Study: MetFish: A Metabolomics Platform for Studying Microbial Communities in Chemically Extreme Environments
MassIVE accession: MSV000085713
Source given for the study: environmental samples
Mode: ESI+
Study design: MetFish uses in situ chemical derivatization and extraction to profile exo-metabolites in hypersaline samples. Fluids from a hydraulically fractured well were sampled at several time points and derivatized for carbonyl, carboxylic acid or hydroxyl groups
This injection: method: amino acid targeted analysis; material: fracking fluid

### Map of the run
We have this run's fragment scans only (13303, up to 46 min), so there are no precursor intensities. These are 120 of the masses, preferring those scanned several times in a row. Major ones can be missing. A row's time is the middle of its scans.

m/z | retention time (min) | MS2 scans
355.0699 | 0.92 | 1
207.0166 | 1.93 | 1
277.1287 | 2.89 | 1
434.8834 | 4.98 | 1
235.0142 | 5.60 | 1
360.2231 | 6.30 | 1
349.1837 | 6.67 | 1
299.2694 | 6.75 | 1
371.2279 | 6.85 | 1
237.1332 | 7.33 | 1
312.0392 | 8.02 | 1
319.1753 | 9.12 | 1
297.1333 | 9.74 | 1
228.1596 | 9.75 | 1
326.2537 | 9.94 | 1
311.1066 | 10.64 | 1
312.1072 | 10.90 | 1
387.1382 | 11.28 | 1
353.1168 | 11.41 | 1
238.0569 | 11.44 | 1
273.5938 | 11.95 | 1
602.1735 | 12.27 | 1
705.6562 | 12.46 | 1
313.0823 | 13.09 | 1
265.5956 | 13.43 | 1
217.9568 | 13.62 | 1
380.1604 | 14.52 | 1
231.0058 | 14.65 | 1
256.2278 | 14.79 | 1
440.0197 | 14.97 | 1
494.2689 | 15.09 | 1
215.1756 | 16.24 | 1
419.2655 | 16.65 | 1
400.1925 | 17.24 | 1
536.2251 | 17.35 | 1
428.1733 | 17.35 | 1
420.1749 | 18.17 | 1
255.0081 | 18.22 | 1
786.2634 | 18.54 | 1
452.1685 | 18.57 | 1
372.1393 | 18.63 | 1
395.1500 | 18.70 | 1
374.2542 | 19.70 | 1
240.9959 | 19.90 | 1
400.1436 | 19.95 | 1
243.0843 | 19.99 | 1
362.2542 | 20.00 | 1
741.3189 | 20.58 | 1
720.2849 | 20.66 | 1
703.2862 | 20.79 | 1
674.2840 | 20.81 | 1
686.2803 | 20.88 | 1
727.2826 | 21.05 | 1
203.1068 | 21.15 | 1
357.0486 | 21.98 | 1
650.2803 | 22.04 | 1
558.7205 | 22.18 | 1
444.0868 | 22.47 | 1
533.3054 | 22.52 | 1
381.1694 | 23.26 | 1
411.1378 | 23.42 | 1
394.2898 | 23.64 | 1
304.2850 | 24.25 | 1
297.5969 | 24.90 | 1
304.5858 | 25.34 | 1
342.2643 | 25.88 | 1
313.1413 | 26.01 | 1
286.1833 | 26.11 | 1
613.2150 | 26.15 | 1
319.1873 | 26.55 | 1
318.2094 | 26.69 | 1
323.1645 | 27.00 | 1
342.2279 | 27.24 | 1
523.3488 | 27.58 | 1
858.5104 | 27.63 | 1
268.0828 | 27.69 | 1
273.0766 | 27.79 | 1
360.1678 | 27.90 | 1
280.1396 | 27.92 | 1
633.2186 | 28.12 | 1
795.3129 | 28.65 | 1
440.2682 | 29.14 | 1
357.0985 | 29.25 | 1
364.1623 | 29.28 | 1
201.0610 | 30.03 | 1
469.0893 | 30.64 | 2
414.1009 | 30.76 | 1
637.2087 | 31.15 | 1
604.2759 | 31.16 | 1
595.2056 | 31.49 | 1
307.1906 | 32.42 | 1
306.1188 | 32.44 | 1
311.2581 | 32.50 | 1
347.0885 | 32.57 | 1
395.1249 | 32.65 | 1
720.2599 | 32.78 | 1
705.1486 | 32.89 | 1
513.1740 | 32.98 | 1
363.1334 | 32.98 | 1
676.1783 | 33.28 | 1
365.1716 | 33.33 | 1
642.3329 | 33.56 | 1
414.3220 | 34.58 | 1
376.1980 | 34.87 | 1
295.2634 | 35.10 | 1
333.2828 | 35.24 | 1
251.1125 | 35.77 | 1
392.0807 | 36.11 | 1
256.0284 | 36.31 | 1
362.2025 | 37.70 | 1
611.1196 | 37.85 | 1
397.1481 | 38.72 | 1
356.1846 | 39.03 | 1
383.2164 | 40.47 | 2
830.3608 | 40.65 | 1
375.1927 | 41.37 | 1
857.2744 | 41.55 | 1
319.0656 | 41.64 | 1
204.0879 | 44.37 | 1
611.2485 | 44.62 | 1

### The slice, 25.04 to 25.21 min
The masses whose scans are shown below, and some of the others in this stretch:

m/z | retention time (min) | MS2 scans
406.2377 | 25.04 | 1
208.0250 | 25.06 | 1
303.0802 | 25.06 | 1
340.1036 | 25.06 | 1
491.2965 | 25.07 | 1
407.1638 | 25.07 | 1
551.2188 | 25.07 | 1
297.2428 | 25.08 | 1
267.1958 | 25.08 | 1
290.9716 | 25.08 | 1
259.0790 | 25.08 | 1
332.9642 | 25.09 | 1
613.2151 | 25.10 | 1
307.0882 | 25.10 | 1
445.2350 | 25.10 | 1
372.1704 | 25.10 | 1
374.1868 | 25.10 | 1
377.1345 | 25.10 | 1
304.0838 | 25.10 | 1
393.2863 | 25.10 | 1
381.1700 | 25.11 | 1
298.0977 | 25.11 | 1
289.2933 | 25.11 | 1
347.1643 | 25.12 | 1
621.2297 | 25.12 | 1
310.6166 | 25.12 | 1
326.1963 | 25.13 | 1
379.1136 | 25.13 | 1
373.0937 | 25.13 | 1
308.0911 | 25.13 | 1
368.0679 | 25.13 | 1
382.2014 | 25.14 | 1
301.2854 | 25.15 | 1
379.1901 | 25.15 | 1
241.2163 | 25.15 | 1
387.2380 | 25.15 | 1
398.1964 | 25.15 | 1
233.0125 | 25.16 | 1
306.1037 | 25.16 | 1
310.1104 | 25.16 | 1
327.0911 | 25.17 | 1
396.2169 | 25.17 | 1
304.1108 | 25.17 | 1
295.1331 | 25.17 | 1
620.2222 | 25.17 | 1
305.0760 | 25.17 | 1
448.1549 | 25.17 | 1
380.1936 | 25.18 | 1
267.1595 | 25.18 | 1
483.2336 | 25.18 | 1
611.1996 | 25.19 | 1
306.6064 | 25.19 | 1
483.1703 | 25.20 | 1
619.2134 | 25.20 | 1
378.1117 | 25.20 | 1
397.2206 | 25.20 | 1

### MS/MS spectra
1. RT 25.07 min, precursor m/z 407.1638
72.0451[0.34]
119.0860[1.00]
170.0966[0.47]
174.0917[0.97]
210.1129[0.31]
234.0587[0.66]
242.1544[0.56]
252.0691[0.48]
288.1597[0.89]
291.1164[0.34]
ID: Fragments with one fitting formula: 119.0860 C9H11+, 72.0451 C3H6NO+. Tentative formulas, best first: C20H27N2O5S+, score 0.40. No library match.

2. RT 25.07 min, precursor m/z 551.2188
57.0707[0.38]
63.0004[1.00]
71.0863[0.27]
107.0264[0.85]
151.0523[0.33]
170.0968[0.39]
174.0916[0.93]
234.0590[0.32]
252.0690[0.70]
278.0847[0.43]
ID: Fragments with one fitting formula: 71.0863 C5H11+, 57.0707 C4H9+. No formula scored well. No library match.

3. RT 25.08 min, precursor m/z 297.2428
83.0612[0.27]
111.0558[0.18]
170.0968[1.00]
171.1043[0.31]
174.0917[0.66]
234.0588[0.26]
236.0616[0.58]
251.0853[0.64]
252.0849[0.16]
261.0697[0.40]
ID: Best ion formula, uncertain: C18H33O3+. Some main peaks are unassigned, so the spectrum may be mixed.

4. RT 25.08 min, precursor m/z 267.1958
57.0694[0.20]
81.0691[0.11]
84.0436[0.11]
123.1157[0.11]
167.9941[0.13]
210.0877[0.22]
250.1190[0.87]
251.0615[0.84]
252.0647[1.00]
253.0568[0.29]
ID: No formula scored well. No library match.

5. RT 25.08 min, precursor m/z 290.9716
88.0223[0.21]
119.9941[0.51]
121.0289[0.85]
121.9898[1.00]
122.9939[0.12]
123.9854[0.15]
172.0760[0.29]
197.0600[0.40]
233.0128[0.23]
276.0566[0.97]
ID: No formula scored well. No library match.

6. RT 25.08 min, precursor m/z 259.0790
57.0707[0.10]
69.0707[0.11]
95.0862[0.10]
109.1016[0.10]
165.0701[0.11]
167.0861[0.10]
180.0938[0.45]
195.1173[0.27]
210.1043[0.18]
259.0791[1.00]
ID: Best ion formula, uncertain: C15H15O2S+.
Fragment ions: m/z 57.0707 C4H9+; m/z 69.0707 C5H9+ loss of C10H6O2S; m/z 95.0862 C7H11+ loss of C8H4O2S; m/z 165.0701 C13H9+ loss of C2H6O2S; m/z 167.0861 C13H11+ loss of C2H4O2S; m/z 180.0938 C14H12+•; m/z 195.1173 C15H15+ loss of O2S; m/z 210.1043 C15H14O+•; m/z 259.0791 precursor

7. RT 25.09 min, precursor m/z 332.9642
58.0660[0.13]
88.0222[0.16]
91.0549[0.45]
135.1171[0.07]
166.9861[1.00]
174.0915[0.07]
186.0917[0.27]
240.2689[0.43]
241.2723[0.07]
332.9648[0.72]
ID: Possibly a dimer of the ion at 166.9861. Fragments with one fitting formula: 91.0549 C7H7+, 58.0660 C3H8N+. Commonly read as 91.0549 (benzyl or tropylium), though other structures fit. No formula scored well. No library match.

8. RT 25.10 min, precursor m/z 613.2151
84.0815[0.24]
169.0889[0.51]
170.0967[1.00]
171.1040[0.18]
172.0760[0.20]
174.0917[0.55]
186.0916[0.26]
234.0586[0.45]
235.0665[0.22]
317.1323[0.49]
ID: Tentatively CN(C)c1cccc2c(S(=O)(=O)NCCCCC(NS(=O)(=O)c3cccc4c(N(C)C)cccc34)C(=O)O)cccc12 (C30H36N4O6S2, [M+H]+).
Ranked candidates for C30H36N4O6S2 [M+H]+: CN(C)c1cccc2c(S(=O)(=O)NCCCCC(NS(=O)(=O)c3cccc4c(N(C)C)cccc34)C(=O)O)cccc12: 56%; not listed: 44%
Fragment ions: m/z 84.0815 C5H10N+; m/z 169.0889 C12H11N+•; m/z 172.0760 C11H10NO+; m/z 186.0916 C12H12NO+; m/z 234.0586 C12H12NO2S+; m/z 235.0665 C10H11N4OS+

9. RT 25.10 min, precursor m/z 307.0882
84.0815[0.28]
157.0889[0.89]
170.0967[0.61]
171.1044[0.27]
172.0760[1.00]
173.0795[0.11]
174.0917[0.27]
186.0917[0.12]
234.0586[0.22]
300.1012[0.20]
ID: Fragments with one fitting formula: 84.0815 C5H10N+. Commonly read as 84.0815 (lysine or pipecolate immonium), though other structures fit. No formula scored well. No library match.

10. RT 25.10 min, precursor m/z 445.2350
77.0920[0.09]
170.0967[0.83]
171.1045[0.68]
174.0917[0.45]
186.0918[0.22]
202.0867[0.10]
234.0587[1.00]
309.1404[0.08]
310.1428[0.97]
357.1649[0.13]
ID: No formula scored well. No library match.

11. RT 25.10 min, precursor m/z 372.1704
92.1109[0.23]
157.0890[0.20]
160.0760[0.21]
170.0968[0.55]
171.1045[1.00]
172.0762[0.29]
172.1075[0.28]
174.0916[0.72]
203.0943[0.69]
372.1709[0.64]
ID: No formula scored well. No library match.

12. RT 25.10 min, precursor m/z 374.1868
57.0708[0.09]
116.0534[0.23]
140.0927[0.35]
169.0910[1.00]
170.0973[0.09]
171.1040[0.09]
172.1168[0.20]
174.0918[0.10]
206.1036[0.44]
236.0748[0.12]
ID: Best ion formula, uncertain: C23H24N3O2+. Some main peaks are unassigned, so the spectrum may be mixed.

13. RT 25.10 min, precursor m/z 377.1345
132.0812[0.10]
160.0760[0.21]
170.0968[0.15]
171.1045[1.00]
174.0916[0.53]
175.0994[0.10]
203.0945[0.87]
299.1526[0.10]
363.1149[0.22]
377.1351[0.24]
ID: Tentative formulas, best first: C18H21N2O7+, score 0.66. If right, neutral C18H20N2O7, [M+H]+. If C18H21N2O7+: assigned ions: 160.0760 C10H10NO+, 132.0812 C9H10N+. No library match.

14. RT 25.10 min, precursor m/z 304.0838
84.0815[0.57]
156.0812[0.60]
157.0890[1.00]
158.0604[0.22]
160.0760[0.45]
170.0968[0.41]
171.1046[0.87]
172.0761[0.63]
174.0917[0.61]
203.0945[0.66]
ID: Best ion formula, uncertain: C15H15N2O3S+. The selected precursor is its M+1 isotope peak.

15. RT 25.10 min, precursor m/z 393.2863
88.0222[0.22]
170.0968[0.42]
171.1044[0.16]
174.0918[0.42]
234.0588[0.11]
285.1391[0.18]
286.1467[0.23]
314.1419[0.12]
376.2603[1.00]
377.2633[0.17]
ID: Best ion formula, uncertain: C21H37N4O3+. This ion alone may not settle the call.
Fragment ions: m/z 376.2603 C21H34N3O3+ loss of NH3

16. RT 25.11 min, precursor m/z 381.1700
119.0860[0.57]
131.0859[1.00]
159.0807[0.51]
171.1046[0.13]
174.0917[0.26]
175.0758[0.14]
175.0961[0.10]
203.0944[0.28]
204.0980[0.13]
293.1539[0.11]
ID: Fragments with one fitting formula: 131.0859 C10H11+, 119.0860 C9H11+. Tentative formulas, best first: C15H29N2O7S+, score 0.29. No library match.

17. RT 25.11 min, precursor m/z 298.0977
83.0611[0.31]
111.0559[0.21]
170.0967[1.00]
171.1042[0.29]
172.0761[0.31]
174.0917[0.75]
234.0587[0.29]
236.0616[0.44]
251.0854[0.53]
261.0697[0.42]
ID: Best ion formula, uncertain: C11H16N5O3S+. The call may need more than this one scan.
Ranked candidates for C11H15N5O3S [M+H]+: 5'-methylthioadenosine, CSCC1OC(n2cnc3c(N)ncnc32)C(O)C1O: 25%; not listed: 75%
Fragment ions: m/z 83.0611 C4H7N2+; m/z 111.0559 C5H7N2O+ loss of C6H9N3O2S; m/z 172.0761 C9H8N4+•; m/z 234.0587 C10H10N4OS+•; m/z 236.0616 C9H10N5OS+ loss of C2H6O2; m/z 251.0854 C10H13N5OS+•; m/z 261.0697 C11H11N5OS+•

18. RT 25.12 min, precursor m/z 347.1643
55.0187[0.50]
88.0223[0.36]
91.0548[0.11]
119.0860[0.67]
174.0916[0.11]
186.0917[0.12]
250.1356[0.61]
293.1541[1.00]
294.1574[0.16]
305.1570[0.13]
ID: Tentative formulas, best first: C15H27N2O5S+, score 0.83. If right, neutral C15H26N2O5S, [M+H]+. If C15H27N2O5S+: assigned product ions: 293.1541 C12H25N2O4S+, 186.0917 C12H12NO+, 119.0860 C9H11+, 91.0548 C7H7+, 88.0223 C3H6NS+, 55.0187 C3H3O+. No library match.

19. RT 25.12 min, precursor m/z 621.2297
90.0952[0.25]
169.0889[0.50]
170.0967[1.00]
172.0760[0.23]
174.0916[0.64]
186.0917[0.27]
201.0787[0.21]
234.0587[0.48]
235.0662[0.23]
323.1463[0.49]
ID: No formula scored well. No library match.

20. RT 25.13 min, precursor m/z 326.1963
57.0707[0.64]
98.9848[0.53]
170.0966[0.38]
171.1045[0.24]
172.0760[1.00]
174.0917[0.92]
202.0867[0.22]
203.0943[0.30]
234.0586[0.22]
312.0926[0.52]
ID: Tentative formulas, best first: C17H28NO5+, score 0.52. If C17H28NO5+: assigned ions: 172.0760 C11H10NO+, 57.0707 C4H9+. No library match.

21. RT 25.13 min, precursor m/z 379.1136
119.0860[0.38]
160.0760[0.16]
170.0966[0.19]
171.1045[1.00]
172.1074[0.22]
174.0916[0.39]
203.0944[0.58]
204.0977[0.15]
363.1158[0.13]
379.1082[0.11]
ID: Fragments with one fitting formula: 119.0860 C9H11+. No formula scored well. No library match.

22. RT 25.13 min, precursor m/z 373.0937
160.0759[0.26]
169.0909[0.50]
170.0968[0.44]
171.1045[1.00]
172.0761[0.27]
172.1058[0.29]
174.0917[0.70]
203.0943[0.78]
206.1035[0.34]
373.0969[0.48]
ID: No formula scored well. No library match.

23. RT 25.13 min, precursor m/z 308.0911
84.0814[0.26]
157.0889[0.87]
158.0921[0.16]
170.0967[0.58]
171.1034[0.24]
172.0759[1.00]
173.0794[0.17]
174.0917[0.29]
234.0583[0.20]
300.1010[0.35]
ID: Fragments with one fitting formula: 84.0814 C5H10N+. Commonly read as 84.0814 (lysine or pipecolate immonium), though other structures fit. Tentative formulas, best first: C18H14NO4+, score 0.12. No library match.

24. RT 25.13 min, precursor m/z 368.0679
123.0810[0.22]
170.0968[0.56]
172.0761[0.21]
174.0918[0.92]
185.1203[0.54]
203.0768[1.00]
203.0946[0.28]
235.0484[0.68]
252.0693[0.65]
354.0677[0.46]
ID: Fragments with one fitting formula: 123.0810 C8H11O+. Tentative formulas, best first: C16H15N3NaO4S+, score 0.17. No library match.

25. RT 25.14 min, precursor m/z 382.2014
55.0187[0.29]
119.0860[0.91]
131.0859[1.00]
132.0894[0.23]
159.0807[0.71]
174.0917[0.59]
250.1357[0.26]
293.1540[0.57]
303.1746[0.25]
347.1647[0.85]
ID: Best ion formula, uncertain: C23H28NO4+.
Fragment ions: m/z 55.0187 C3H3O+; m/z 119.0860 C9H11+; m/z 131.0859 C10H11+; m/z 159.0807 C11H11O+; m/z 250.1357 C18H18O+•; m/z 293.1540 C20H21O2+ loss of C3H7NO2; m/z 303.1746 C22H23O+ loss of CH5NO3; m/z 347.1647 C23H23O3+ loss of H2O + NH3

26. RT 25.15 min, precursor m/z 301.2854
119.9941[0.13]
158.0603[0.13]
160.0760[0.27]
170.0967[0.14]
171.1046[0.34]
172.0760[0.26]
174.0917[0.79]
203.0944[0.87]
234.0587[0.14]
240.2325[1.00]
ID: No formula scored well. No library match.

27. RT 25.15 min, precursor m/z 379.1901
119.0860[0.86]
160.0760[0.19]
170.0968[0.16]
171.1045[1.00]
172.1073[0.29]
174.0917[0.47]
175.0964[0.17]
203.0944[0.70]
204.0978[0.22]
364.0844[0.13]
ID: Fragments with one fitting formula: 119.0860 C9H11+. No formula scored well. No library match.

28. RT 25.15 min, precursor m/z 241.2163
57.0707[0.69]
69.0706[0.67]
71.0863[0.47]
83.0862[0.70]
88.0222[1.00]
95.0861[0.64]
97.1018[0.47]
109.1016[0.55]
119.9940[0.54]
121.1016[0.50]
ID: The ion is C15H29O2+.
Fragment ions: m/z 57.0707 C4H9+ loss of C11H20O2; m/z 69.0706 C5H9+ loss of C10H20O2; m/z 71.0863 C5H11+ loss of C10H18O2; m/z 83.0862 C6H11+ loss of C9H18O2; m/z 95.0861 C7H11+ loss of C8H18O2; m/z 97.1018 C7H13+ loss of C8H16O2; m/z 109.1016 C8H13+ loss of C7H16O2; m/z 121.1016 C9H13+

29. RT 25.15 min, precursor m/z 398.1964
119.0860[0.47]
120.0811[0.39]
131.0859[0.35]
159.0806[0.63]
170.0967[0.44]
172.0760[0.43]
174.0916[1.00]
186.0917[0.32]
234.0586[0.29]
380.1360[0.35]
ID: Best ion formula, uncertain: C23H28NO5+.
Fragment ions: m/z 119.0860 C9H11+; m/z 120.0811 C8H10N+; m/z 131.0859 C10H11+; m/z 159.0806 C11H11O+; m/z 172.0760 C11H10NO+; m/z 186.0917 C12H12NO+

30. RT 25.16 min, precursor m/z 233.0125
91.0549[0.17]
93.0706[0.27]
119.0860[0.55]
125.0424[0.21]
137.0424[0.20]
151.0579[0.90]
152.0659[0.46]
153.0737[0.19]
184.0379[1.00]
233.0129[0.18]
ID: Fragments with one fitting formula: 93.0706 C7H9+, 91.0549 C7H7+. Commonly read as 91.0549 (benzyl or tropylium), though other structures fit. No formula scored well. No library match.

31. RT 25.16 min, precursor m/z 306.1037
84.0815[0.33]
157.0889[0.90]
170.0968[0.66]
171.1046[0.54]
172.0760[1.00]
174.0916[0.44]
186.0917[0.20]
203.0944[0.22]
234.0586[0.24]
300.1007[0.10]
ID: Fragments with one fitting formula: 84.0815 C5H10N+. Commonly read as 84.0815 (lysine or pipecolate immonium), though other structures fit. No formula scored well. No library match.

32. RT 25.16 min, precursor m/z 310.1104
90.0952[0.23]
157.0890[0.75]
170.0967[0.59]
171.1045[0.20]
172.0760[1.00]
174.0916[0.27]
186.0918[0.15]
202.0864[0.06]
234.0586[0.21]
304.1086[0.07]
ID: Likely calcium adduct ion: CaC15H21NO2Na+.

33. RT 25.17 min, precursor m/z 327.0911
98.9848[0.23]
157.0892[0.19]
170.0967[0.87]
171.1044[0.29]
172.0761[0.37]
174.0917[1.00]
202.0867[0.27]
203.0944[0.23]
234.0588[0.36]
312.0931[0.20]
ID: Tentative formulas, best first: C16H15N4O2S+, score 0.53. If right, neutral C16H14N4O2S, [M+H]+. If C16H15N4O2S+: fragments: 234.0588 C12H12NO2S+, 203.0944 C10H11N4O+, 202.0867 C12H12NO2+, 172.0761 C11H10NO+. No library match.

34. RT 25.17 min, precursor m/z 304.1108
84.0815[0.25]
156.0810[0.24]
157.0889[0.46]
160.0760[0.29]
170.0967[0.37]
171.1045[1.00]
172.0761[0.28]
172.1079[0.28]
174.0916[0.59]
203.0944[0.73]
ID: Fragments with one fitting formula: 156.0810 C11H10N+, 84.0815 C5H10N+. Commonly read as 84.0815 (lysine or pipecolate immonium), though other structures fit. Tentative formulas, best first: C17H19ClNO2+, score 0.18. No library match.

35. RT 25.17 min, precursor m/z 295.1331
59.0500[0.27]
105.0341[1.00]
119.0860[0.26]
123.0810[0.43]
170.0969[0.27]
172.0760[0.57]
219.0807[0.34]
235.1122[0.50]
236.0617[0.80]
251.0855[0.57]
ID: C19H19O3+; most likely C19H18O3 as [M+H]+. No structure assigned.
Fragment ions: m/z 59.0500 C3H7O+; m/z 105.0341 C7H5O+ loss of C12H14O2; m/z 119.0860 C9H11+ loss of C10H8O3; m/z 123.0810 C8H11O+ loss of C11H8O2; m/z 219.0807 C16H11O+ loss of C3H8O2; m/z 235.1122 C17H15O+ loss of C2H4O2

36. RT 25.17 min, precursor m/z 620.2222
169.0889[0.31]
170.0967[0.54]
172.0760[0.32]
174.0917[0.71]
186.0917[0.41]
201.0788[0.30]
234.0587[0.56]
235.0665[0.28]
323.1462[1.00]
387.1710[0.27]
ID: No formula scored well. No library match.

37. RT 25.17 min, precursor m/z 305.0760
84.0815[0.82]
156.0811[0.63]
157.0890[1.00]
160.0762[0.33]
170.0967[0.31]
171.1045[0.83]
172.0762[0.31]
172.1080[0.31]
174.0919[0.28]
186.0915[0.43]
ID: Fragments with one fitting formula: 84.0815 C5H10N+. Commonly read as 84.0815 (lysine or pipecolate immonium), though other structures fit. Tentative formulas, best first: C14H13N2O6+, score 0.09. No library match.

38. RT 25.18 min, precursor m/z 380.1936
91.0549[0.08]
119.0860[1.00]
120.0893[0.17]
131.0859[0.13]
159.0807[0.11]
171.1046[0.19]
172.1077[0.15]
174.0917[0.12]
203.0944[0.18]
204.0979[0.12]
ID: Fragments with one fitting formula: 131.0859 C10H11+, 119.0860 C9H11+, 91.0549 C7H7+. No formula scored well. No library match.

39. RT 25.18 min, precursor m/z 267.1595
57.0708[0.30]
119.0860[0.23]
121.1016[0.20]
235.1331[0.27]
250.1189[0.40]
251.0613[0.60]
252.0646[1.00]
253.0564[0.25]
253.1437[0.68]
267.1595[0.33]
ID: Best ion formula, uncertain: C15H23O4+.

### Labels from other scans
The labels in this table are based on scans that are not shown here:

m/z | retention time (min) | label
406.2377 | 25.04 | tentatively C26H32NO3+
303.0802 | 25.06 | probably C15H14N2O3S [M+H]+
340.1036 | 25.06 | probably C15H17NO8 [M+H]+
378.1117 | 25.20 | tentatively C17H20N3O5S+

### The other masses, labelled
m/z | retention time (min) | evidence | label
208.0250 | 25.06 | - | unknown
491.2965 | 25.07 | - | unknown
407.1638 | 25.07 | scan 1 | unknown
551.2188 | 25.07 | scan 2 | unknown
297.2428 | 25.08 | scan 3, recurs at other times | tentatively C18H33O3+ (the spectrum may be mixed) (perhaps background, or a peak's tail)
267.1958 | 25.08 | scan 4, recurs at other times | unknown (perhaps background, or a peak's tail)
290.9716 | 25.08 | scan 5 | unknown
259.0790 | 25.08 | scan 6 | tentatively C15H15O2S+
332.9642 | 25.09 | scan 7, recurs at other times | unknown (perhaps background, or a peak's tail)
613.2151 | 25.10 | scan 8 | tentatively CN(C)c1cccc2c(S(=O)(=O)NCCCCC(NS(=O)(=O)c3cccc4c(N(C)C)cccc34)C(=O)O)cccc12, C30H36N4O6S2 [M+H]+
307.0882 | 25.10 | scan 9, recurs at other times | unknown (perhaps background, or a peak's tail)
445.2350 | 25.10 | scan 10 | unknown
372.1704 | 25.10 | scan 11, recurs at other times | unknown (perhaps background, or a peak's tail)
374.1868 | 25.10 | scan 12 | tentatively C23H24N3O2+ (the spectrum may be mixed)
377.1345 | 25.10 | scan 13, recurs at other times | unknown (perhaps background, or a peak's tail)
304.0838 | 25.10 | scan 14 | perhaps an isotope peak of C15H15N2O3S+
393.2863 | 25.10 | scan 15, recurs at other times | tentatively C21H37N4O3+ (perhaps background, or a peak's tail)
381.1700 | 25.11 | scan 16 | unknown
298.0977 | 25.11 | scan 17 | tentatively C11H16N5O3S+
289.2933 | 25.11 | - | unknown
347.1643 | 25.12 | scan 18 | unknown
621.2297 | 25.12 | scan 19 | unknown
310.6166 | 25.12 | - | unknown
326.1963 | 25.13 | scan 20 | unknown
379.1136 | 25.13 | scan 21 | unknown
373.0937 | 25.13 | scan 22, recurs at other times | unknown (perhaps background, or a peak's tail)
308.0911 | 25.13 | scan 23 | unknown
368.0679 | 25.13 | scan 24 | unknown
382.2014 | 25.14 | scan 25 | tentatively C23H28NO4+
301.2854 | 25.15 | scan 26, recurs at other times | unknown (perhaps background, or a peak's tail)
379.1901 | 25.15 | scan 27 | unknown
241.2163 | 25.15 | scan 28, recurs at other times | C15H29O2+ (perhaps background, or a peak's tail)
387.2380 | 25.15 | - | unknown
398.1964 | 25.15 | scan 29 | tentatively C23H28NO5+
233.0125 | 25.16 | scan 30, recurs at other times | unknown (perhaps background, or a peak's tail)
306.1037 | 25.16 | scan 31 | unknown
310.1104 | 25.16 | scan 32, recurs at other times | probably a calcium adduct ion (perhaps background, or a peak's tail)
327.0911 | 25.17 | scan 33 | unknown
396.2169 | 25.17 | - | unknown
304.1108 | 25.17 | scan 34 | unknown
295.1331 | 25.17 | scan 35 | probably C19H18O3 [M+H]+
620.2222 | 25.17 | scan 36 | unknown
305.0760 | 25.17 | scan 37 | unknown
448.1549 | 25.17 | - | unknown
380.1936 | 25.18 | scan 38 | unknown
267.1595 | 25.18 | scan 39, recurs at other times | tentatively C15H23O4+ (perhaps background, or a peak's tail)
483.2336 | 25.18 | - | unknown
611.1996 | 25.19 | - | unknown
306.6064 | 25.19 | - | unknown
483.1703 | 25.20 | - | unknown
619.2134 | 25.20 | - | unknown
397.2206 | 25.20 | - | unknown